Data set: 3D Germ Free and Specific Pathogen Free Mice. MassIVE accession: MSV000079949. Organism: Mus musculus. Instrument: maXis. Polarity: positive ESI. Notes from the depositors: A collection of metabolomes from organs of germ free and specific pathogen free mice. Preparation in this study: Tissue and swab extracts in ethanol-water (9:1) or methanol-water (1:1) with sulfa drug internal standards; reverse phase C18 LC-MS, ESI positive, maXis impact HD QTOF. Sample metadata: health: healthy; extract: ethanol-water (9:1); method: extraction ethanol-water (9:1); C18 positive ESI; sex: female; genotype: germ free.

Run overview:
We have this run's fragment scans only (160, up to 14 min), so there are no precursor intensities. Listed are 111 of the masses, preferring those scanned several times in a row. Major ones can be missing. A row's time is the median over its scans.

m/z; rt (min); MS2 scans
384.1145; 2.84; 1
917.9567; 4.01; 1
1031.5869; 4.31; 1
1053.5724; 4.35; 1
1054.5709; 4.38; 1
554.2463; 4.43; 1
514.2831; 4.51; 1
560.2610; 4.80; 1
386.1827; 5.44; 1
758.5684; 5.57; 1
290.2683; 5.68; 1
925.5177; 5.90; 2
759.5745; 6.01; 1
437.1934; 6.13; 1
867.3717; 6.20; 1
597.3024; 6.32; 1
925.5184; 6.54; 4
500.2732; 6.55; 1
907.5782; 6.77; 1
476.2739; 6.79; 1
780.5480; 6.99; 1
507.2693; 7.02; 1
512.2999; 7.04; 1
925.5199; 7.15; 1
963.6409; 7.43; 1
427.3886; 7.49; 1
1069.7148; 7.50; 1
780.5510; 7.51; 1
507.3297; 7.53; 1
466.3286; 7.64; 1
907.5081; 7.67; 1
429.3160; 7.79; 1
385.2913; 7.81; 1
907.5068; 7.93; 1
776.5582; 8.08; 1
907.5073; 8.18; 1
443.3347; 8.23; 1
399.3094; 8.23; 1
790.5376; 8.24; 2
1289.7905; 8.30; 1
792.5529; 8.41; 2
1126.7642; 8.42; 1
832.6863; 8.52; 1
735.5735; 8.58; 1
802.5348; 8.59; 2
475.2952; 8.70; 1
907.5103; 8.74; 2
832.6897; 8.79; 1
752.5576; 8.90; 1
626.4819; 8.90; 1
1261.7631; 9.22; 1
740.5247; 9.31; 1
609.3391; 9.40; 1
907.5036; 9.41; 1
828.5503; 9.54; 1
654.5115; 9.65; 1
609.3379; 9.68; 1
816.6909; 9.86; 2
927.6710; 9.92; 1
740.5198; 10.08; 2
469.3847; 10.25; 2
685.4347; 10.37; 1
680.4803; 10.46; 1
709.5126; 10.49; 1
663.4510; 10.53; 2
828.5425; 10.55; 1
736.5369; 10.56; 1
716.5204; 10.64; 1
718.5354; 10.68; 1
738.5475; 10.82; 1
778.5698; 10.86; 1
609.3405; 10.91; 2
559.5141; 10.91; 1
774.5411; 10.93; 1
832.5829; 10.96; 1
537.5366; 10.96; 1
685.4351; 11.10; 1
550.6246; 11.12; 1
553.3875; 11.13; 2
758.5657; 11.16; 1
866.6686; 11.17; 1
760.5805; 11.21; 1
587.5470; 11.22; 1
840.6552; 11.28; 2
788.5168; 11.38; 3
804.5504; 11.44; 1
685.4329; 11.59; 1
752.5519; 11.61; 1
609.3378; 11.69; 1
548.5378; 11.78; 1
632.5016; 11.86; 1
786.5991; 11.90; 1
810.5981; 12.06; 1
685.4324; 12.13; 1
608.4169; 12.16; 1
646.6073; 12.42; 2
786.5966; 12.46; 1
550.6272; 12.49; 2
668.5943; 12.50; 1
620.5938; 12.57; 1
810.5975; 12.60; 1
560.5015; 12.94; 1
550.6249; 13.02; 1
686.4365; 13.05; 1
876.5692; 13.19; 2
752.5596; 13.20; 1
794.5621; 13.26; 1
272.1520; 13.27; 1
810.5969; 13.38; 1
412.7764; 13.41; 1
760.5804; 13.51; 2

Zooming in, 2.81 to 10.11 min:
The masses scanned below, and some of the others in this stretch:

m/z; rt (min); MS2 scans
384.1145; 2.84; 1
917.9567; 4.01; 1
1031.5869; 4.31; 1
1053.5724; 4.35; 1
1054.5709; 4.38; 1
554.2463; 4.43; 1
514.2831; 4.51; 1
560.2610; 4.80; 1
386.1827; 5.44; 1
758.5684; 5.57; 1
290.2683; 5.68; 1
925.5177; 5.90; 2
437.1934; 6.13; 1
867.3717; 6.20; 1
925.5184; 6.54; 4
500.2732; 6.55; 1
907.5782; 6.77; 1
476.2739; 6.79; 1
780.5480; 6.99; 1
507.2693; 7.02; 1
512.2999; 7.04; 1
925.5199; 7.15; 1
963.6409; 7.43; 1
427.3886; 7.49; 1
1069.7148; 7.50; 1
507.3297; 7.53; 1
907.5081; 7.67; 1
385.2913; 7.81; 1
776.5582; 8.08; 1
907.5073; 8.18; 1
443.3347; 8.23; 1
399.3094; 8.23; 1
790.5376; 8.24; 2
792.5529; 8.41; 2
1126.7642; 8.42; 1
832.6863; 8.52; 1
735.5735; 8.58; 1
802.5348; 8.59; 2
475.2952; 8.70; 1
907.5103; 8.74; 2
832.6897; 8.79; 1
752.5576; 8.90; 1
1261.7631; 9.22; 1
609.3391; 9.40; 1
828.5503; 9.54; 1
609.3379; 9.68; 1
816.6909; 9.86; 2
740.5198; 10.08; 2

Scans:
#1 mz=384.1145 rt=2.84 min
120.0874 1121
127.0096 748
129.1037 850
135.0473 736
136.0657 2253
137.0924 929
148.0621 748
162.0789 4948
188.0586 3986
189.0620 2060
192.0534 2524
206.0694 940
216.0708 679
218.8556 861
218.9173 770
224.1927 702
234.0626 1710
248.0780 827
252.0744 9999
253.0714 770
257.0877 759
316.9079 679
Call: Level 3: C14H17N5O8 | [M+H]+ | S-N6-succinyladenosine or isomer | O=C(O)CC(Nc1ncnc2c1ncn2C1OC(CO)C(O)C1O)C(=O)O.
Fragment ions: 148.0621 C6H6N5+; 162.0789 C9H10N2O+•; 188.0586 C10H8N2O2+•; 192.0534 C9H8N2O3+•; 234.0626 C9H8N5O3+; 252.0744 C11H12N2O5+•

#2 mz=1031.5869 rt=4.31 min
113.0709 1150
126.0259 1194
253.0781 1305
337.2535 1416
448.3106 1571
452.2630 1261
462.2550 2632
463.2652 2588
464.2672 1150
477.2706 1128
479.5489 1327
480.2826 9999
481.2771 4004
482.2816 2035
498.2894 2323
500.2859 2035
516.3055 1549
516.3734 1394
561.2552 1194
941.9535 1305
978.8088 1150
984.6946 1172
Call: The ion is C52H91N2O14S2+.
Fragment ions: 113.0709 C5H9N2O+; 253.0781 C15H13N2S+; 448.3106 C23H46NO5S+; 462.2550 C18H40NO12+; 516.3734 C28H54NO5S+
Structure candidates for C26H45NO7S [2M+H]+, most likely first: taurohyocholic acid, CC(CCC(=O)NCCS(=O)(=O)O)C1CCC2C3C(O)C(O)C4CC(O)CCC4(C)C3CCC12C, p=0.06; Taurocholic acid, CC(CCC(=O)NCCS(=O)(=O)O)C1CCC2C3C(O)CC4CC(O)CCC4(C)C3CC(O)C12C, p=0.05; other, p=0.89

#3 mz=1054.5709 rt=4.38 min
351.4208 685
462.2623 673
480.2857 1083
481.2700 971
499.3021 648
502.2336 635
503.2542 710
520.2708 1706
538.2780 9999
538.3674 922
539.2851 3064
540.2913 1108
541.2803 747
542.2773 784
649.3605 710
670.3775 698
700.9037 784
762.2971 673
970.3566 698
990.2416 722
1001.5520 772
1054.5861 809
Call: The ion is C52H90N2NaO14S2+. The selected precursor is its M+1 isotope peak.

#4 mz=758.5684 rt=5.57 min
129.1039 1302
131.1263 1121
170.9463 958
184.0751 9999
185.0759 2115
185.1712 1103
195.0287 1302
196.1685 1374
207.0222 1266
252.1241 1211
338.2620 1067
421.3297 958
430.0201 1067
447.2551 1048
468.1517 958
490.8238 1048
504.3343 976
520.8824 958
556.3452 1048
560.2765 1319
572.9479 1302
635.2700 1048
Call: C42H81NO8P+; most likely C42H80NO8P as [M+H]+. No structure assigned.
Fragment ions: 184.0751 C12H10NO+; 195.0287 C9H7O5+; 196.1685 C12H22NO+; 252.1241 C13H18NO4+; 421.3297 C26H45O4+

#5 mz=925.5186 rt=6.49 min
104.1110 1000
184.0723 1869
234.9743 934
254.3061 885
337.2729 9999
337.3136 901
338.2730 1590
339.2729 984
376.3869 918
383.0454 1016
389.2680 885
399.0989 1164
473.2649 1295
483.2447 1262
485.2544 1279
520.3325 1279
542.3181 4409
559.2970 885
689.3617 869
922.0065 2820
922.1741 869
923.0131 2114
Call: [M+H]+ of C45H82O15P2; probably CCCCCC=CCC=CCCCCCCCC(=O)OCC(O)COP(=O)(O)OCC(O)COP(=O)(O)OCC(O)COC(=O)CCCCCCCC=CCC=CCCCCC or a near isomer. Class: Glycerophospholipids.
Fragment ions: 337.2729 C21H37O3+; 389.2680 C24H37O4+; 473.2649 C24H42O7P+; 520.3325 C30H49O5P+•
Structure candidates for C45H82O15P2 [M+H]+, most likely first: CCCCCC=CCC=CCCCCCCCC(=O)OCC(O)COP(=O)(O)OCC(O)COP(=O)(O)OCC(O)COC(=O)CCCCCCCC=CCC=CCCCCC, p=0.43; DLCL 36:4, CCCCCC=CC=CCCCCCCCCC(=O)OCC(O)COP(=O)(O)OCC(O)COP(=O)(O)OCC(O)COC(=O)CCCCCCCCC=CC=CCCCCC, p=0.04; CCC=CCC=CCC=CCCCCCCCC(=O)OCC(O)COP(=O)(O)OCC(O)COP(=O)(O)OCC(O)COC(=O)CCCCCCCCCC=CCCCCCC, p=0.03; CCC=CCC=CCC=CCCCCCCCC(=O)OCC(O)COP(=O)(O)OCC(O)COP(=O)(O)OCC(O)COC(=O)CCCCCCCC=CCCCCCCCC, p=0.03; other, p=0.47

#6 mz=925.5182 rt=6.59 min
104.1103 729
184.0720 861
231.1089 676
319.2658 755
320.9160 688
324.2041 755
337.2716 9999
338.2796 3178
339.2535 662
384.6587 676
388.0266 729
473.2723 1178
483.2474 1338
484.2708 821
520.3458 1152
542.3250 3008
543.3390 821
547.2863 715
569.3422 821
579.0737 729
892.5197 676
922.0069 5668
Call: [M+H]+ of C45H82O15P2; a weak lead is CCCCCC=CCC=CCCCCCCCC(=O)OCC(O)COP(=O)(O)OCC(O)COP(=O)(O)OCC(O)COC(=O)CCCCCCCC=CCC=CCCCCC or something close to it. A better scan would help confirm this.
Fragment ions: 337.2716 C21H37O3+; 339.2535 C20H35O4+; 547.2863 C23H48O12P+; 569.3422 C27H54O10P+
Structure candidates for C45H82O15P2 [M+H]+, most likely first: CCCCCC=CCC=CCCCCCCCC(=O)OCC(O)COP(=O)(O)OCC(O)COP(=O)(O)OCC(O)COC(=O)CCCCCCCC=CCC=CCCCCC, p=0.27; other, p=0.73

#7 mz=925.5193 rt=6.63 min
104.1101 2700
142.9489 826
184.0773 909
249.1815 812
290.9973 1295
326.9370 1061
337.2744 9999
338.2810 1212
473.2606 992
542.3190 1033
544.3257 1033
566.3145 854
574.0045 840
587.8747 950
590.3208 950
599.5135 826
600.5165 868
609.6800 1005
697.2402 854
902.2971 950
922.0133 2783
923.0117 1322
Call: [M+H]+ of C45H82O15P2; a weak lead is CCCCCC=CCC=CCCCCCCCC(=O)OCC(O)COP(=O)(O)OCC(O)COP(=O)(O)OCC(O)COC(=O)CCCCCCCC=CCC=CCCCCC or something close to it.
Fragment ions: 337.2744 C21H37O3+; 599.5135 C36H72O4P+
Structure candidates for C45H82O15P2 [M+H]+, most likely first: CCCCCC=CCC=CCCCCCCCC(=O)OCC(O)COP(=O)(O)OCC(O)COP(=O)(O)OCC(O)COC(=O)CCCCCCCC=CCC=CCCCCC, p=0.43; other, p=0.57

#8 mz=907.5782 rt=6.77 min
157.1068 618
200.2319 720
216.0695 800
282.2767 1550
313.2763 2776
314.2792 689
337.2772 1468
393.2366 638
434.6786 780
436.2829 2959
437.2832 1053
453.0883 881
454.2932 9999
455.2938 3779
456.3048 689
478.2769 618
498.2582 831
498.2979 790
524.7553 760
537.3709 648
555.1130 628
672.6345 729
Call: Tentative composition C42H89N2O14P2+.

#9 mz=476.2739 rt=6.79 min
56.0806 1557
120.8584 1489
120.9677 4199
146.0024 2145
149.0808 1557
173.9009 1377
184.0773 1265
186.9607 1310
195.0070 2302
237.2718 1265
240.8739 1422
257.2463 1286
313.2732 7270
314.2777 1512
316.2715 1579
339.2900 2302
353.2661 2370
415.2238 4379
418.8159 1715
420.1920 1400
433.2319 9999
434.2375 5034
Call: Probably LPE 16:0, C21H44NO7P, as [M+Na]+.
Fragment ions: 120.9677 C2H2O4P+; 149.0808 C6H13O4+; 257.2463 C16H33O2+; 313.2732 C19H37O3+; 353.2661 C19H38NaO4+; 415.2238 C19H37NaO6P+; 433.2319 C19H39NaO7P+

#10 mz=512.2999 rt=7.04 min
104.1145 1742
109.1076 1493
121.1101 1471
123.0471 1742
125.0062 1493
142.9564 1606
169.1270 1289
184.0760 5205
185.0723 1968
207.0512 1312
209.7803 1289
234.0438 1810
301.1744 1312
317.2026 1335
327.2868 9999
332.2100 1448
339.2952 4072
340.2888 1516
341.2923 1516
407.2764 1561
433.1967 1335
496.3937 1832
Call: Tentative composition C23H47NO9P+. A better scan would help confirm this.

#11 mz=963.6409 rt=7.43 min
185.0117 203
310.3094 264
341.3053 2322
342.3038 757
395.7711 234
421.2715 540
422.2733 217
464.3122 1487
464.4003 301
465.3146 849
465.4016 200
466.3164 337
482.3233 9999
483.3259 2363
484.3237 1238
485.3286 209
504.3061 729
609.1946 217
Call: The ion is C46H97N2O14P2+.
Fragment ions: 341.3053 C21H41O3+; 464.3122 C23H47NO6P+; 482.3233 C23H49NO7P+

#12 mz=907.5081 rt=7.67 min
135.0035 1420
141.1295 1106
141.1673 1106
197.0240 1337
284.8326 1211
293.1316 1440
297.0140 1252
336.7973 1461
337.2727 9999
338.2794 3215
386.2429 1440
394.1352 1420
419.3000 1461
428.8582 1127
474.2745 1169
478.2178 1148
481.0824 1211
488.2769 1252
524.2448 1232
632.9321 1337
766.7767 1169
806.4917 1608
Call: [M+H-H2O]+ of C45H82O15P2; a weak lead is CCCCCC=CCC=CCCCCCCCC(=O)OCC(O)COP(=O)(O)OCC(O)COP(=O)(O)OCC(O)COC(=O)CCCCCCCC=CCC=CCCCCC or something close to it.
Fragment ions: 337.2727 C21H37O3+
Structure candidates for C45H82O15P2 [M+H-H2O]+, most likely first: CCCCCC=CCC=CCCCCCCCC(=O)OCC(O)COP(=O)(O)OCC(O)COP(=O)(O)OCC(O)COC(=O)CCCCCCCC=CCC=CCCCCC, p=0.15; other, p=0.85

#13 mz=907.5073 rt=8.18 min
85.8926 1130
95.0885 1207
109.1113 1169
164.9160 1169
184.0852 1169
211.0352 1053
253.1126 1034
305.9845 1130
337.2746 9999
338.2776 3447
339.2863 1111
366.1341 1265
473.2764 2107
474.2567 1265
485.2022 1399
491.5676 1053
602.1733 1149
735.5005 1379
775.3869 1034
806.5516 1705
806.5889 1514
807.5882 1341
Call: Tentative composition C45H81O14P2+.

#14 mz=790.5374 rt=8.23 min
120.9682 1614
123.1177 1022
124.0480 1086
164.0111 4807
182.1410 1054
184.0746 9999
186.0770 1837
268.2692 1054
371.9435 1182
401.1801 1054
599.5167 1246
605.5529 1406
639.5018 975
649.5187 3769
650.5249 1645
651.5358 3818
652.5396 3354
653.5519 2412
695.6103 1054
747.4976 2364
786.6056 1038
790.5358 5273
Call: Tentative composition C45H77NO8P+. Class: Glycerophospholipids.
Fragment ions: 120.9682 C2H2O4P+; 123.1177 C9H15+; 164.0111 C4H7NO4P+; 184.0746 C12H10NO+; 649.5187 C43H69O4+; 651.5358 C43H71O4+; 653.5519 C43H73O4+; 747.4976 C43H72O8P+; 790.5358 precursor

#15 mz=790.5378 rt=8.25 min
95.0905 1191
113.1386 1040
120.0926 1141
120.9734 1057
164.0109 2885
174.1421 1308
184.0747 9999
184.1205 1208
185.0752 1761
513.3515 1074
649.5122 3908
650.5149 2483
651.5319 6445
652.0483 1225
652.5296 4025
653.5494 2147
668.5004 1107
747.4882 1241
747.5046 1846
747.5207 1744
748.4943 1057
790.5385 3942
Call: Tentative composition C45H77NO8P+.
Fragment ions: 120.0926 C9H12+•; 164.0109 C4H7NO4P+; 184.0747 C12H10NO+; 513.3515 C32H50O3P+; 651.5319 C43H71O4+; 653.5494 C43H73O4+; 668.5004 C38H71NO6P+; 747.5207 C43H74NO7P+•; 748.4943 C42H71NO8P+; 790.5385 precursor

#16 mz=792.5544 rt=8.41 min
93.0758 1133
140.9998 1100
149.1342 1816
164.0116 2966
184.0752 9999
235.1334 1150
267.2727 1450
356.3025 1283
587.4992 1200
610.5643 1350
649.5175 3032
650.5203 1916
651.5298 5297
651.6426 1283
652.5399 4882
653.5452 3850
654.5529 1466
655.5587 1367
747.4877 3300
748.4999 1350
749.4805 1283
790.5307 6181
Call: Tentative composition C45H79NO8P+.

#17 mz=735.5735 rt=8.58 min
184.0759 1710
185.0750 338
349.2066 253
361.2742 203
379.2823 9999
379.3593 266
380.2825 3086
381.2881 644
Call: The ion is C42H80NaO8+.

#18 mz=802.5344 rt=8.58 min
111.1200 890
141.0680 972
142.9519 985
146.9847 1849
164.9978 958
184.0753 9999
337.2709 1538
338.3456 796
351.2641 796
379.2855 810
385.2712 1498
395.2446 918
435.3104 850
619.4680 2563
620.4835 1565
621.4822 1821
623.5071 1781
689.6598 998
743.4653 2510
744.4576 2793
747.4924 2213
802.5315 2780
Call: Tentatively the lipid PC 38:8 (C46H76NO8P, [M+H]+).
Fragment ions: 141.0680 C4H14O3P+; 142.9519 C4O4P+; 146.9847 C4H4O4P+; 184.0753 C12H10NO+; 351.2641 C18H40O4P+; 379.2855 C23H39O4+; 385.2712 C18H42O6P+; 435.3104 C26H43O5+; 619.4680 C34H68O7P+; 743.4653 C43H68O8P+; 744.4576 C42H67NO8P+; 747.4924 C43H72O8P+; 802.5315 precursor

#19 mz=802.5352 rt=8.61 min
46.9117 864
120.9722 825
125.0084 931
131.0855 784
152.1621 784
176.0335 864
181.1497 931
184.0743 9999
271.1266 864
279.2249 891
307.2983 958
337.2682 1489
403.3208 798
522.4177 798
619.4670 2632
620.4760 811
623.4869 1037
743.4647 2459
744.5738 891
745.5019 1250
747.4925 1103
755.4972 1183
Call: Tentative composition C46H77NO8P+.
Fragment ions: 131.0855 C10H11+; 176.0335 C9H6NO3+; 184.0743 C5H15NO4P+; 307.2983 C21H39O+; 403.3208 C26H43O3+; 522.4177 C31H56NO5+; 743.4647 C43H68O8P+; 745.5019 C43H72NO7P+•; 747.4925 C43H72O8P+; 755.4972 C45H72O7P+

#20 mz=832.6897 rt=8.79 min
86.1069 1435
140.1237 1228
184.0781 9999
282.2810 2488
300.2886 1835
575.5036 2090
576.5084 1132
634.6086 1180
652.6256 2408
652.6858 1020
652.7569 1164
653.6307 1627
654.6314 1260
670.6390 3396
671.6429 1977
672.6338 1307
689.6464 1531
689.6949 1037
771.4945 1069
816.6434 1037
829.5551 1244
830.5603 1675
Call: Losses from the precursor: C6H10O5 to 670.6390, C6H12O6 to 652.6256.

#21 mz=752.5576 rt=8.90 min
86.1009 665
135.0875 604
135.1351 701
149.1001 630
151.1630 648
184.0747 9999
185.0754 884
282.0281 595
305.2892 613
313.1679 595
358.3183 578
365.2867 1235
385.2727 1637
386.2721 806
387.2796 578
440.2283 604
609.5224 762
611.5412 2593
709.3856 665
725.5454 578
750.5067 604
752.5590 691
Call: The ion is C43H79NO7P+.
Fragment ions: 184.0747 C12H10NO+; 611.5412 C41H71O3+; 725.5454 C42H78O7P+; 752.5590 precursor

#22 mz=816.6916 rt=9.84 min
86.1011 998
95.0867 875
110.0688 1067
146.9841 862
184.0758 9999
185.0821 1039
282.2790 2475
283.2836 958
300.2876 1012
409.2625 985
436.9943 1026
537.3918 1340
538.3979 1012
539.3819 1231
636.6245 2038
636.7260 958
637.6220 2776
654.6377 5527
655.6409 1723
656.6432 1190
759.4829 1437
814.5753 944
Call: Losses from the precursor: C6H10O5 to 654.6377.

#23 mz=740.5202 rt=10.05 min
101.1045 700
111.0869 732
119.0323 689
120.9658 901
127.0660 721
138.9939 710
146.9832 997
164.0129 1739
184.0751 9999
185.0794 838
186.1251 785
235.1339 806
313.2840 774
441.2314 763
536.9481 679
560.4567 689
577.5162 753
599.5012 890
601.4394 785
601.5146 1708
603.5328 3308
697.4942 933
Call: The ion is C41H75NO8P+.
Fragment ions: 146.9832 C4H4O4P+; 184.0751 C12H10NO+; 235.1339 C14H19O3+; 577.5162 C37H69O4+; 599.5012 C39H67O4+; 603.5328 C39H71O4+

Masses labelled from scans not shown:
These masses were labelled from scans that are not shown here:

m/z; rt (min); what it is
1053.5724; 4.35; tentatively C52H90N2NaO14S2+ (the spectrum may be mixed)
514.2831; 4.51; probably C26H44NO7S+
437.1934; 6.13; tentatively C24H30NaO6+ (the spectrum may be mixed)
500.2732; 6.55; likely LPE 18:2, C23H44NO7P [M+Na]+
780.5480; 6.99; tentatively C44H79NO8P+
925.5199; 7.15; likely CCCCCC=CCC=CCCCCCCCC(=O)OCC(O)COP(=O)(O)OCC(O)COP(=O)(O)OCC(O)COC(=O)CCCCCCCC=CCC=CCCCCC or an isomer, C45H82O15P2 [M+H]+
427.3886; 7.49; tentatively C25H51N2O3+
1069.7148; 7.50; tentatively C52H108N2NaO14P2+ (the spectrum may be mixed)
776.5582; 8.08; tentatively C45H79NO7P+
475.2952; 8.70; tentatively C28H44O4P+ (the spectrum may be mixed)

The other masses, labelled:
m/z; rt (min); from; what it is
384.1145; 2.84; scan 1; tentatively S-N6-succinyladenosine or an isomer, C14H17N5O8 [M+H]+
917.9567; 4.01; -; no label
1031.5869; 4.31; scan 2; C52H91N2O14S2+
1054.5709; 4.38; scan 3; perhaps an isotope peak of C52H90N2NaO14S2+
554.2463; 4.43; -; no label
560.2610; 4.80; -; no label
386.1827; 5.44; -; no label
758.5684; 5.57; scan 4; probably C42H80NO8P [M+H]+
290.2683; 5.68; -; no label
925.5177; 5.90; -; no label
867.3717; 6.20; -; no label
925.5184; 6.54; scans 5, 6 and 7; likely CCCCCC=CCC=CCCCCCCCC(=O)OCC(O)COP(=O)(O)OCC(O)COP(=O)(O)OCC(O)COC(=O)CCCCCCCC=CCC=CCCCCC or an isomer, C45H82O15P2 [M+H]+
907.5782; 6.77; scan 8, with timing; probably [2M+H]+ of the molecule that gives 476.2739 (likely LPE 16:0)
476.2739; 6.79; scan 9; likely LPE 16:0, C21H44NO7P [M+Na]+
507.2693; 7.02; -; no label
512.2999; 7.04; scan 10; tentatively C23H47NO9P+
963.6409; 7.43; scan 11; C46H97N2O14P2+
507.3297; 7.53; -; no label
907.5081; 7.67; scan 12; tentatively CCCCCC=CCC=CCCCCCCCC(=O)OCC(O)COP(=O)(O)OCC(O)COP(=O)(O)OCC(O)COC(=O)CCCCCCCC=CCC=CCCCCC or an isomer, C45H82O15P2 [M+H-H2O]+
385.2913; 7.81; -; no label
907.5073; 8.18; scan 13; tentatively C45H81O14P2+
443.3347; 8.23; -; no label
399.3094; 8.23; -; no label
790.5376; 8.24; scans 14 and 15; tentatively C45H77NO8P+
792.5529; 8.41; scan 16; tentatively C45H79NO8P+
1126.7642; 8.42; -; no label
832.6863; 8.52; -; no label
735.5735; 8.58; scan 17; C42H80NaO8+
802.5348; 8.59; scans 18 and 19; tentatively PC 38:8, C46H76NO8P [M+H]+
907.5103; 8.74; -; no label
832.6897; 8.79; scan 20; no label
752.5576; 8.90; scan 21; C43H79NO7P+
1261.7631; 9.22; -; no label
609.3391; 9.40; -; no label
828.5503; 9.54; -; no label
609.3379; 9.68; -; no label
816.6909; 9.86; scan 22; no label
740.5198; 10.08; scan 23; C41H75NO8P+

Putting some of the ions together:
- At 6.79 min, 2 masses probably come from one molecule, likely LPE 16:0 (C21H44NO7P): 476.2739 [M+Na]+ and 907.5782 [2M+H]+.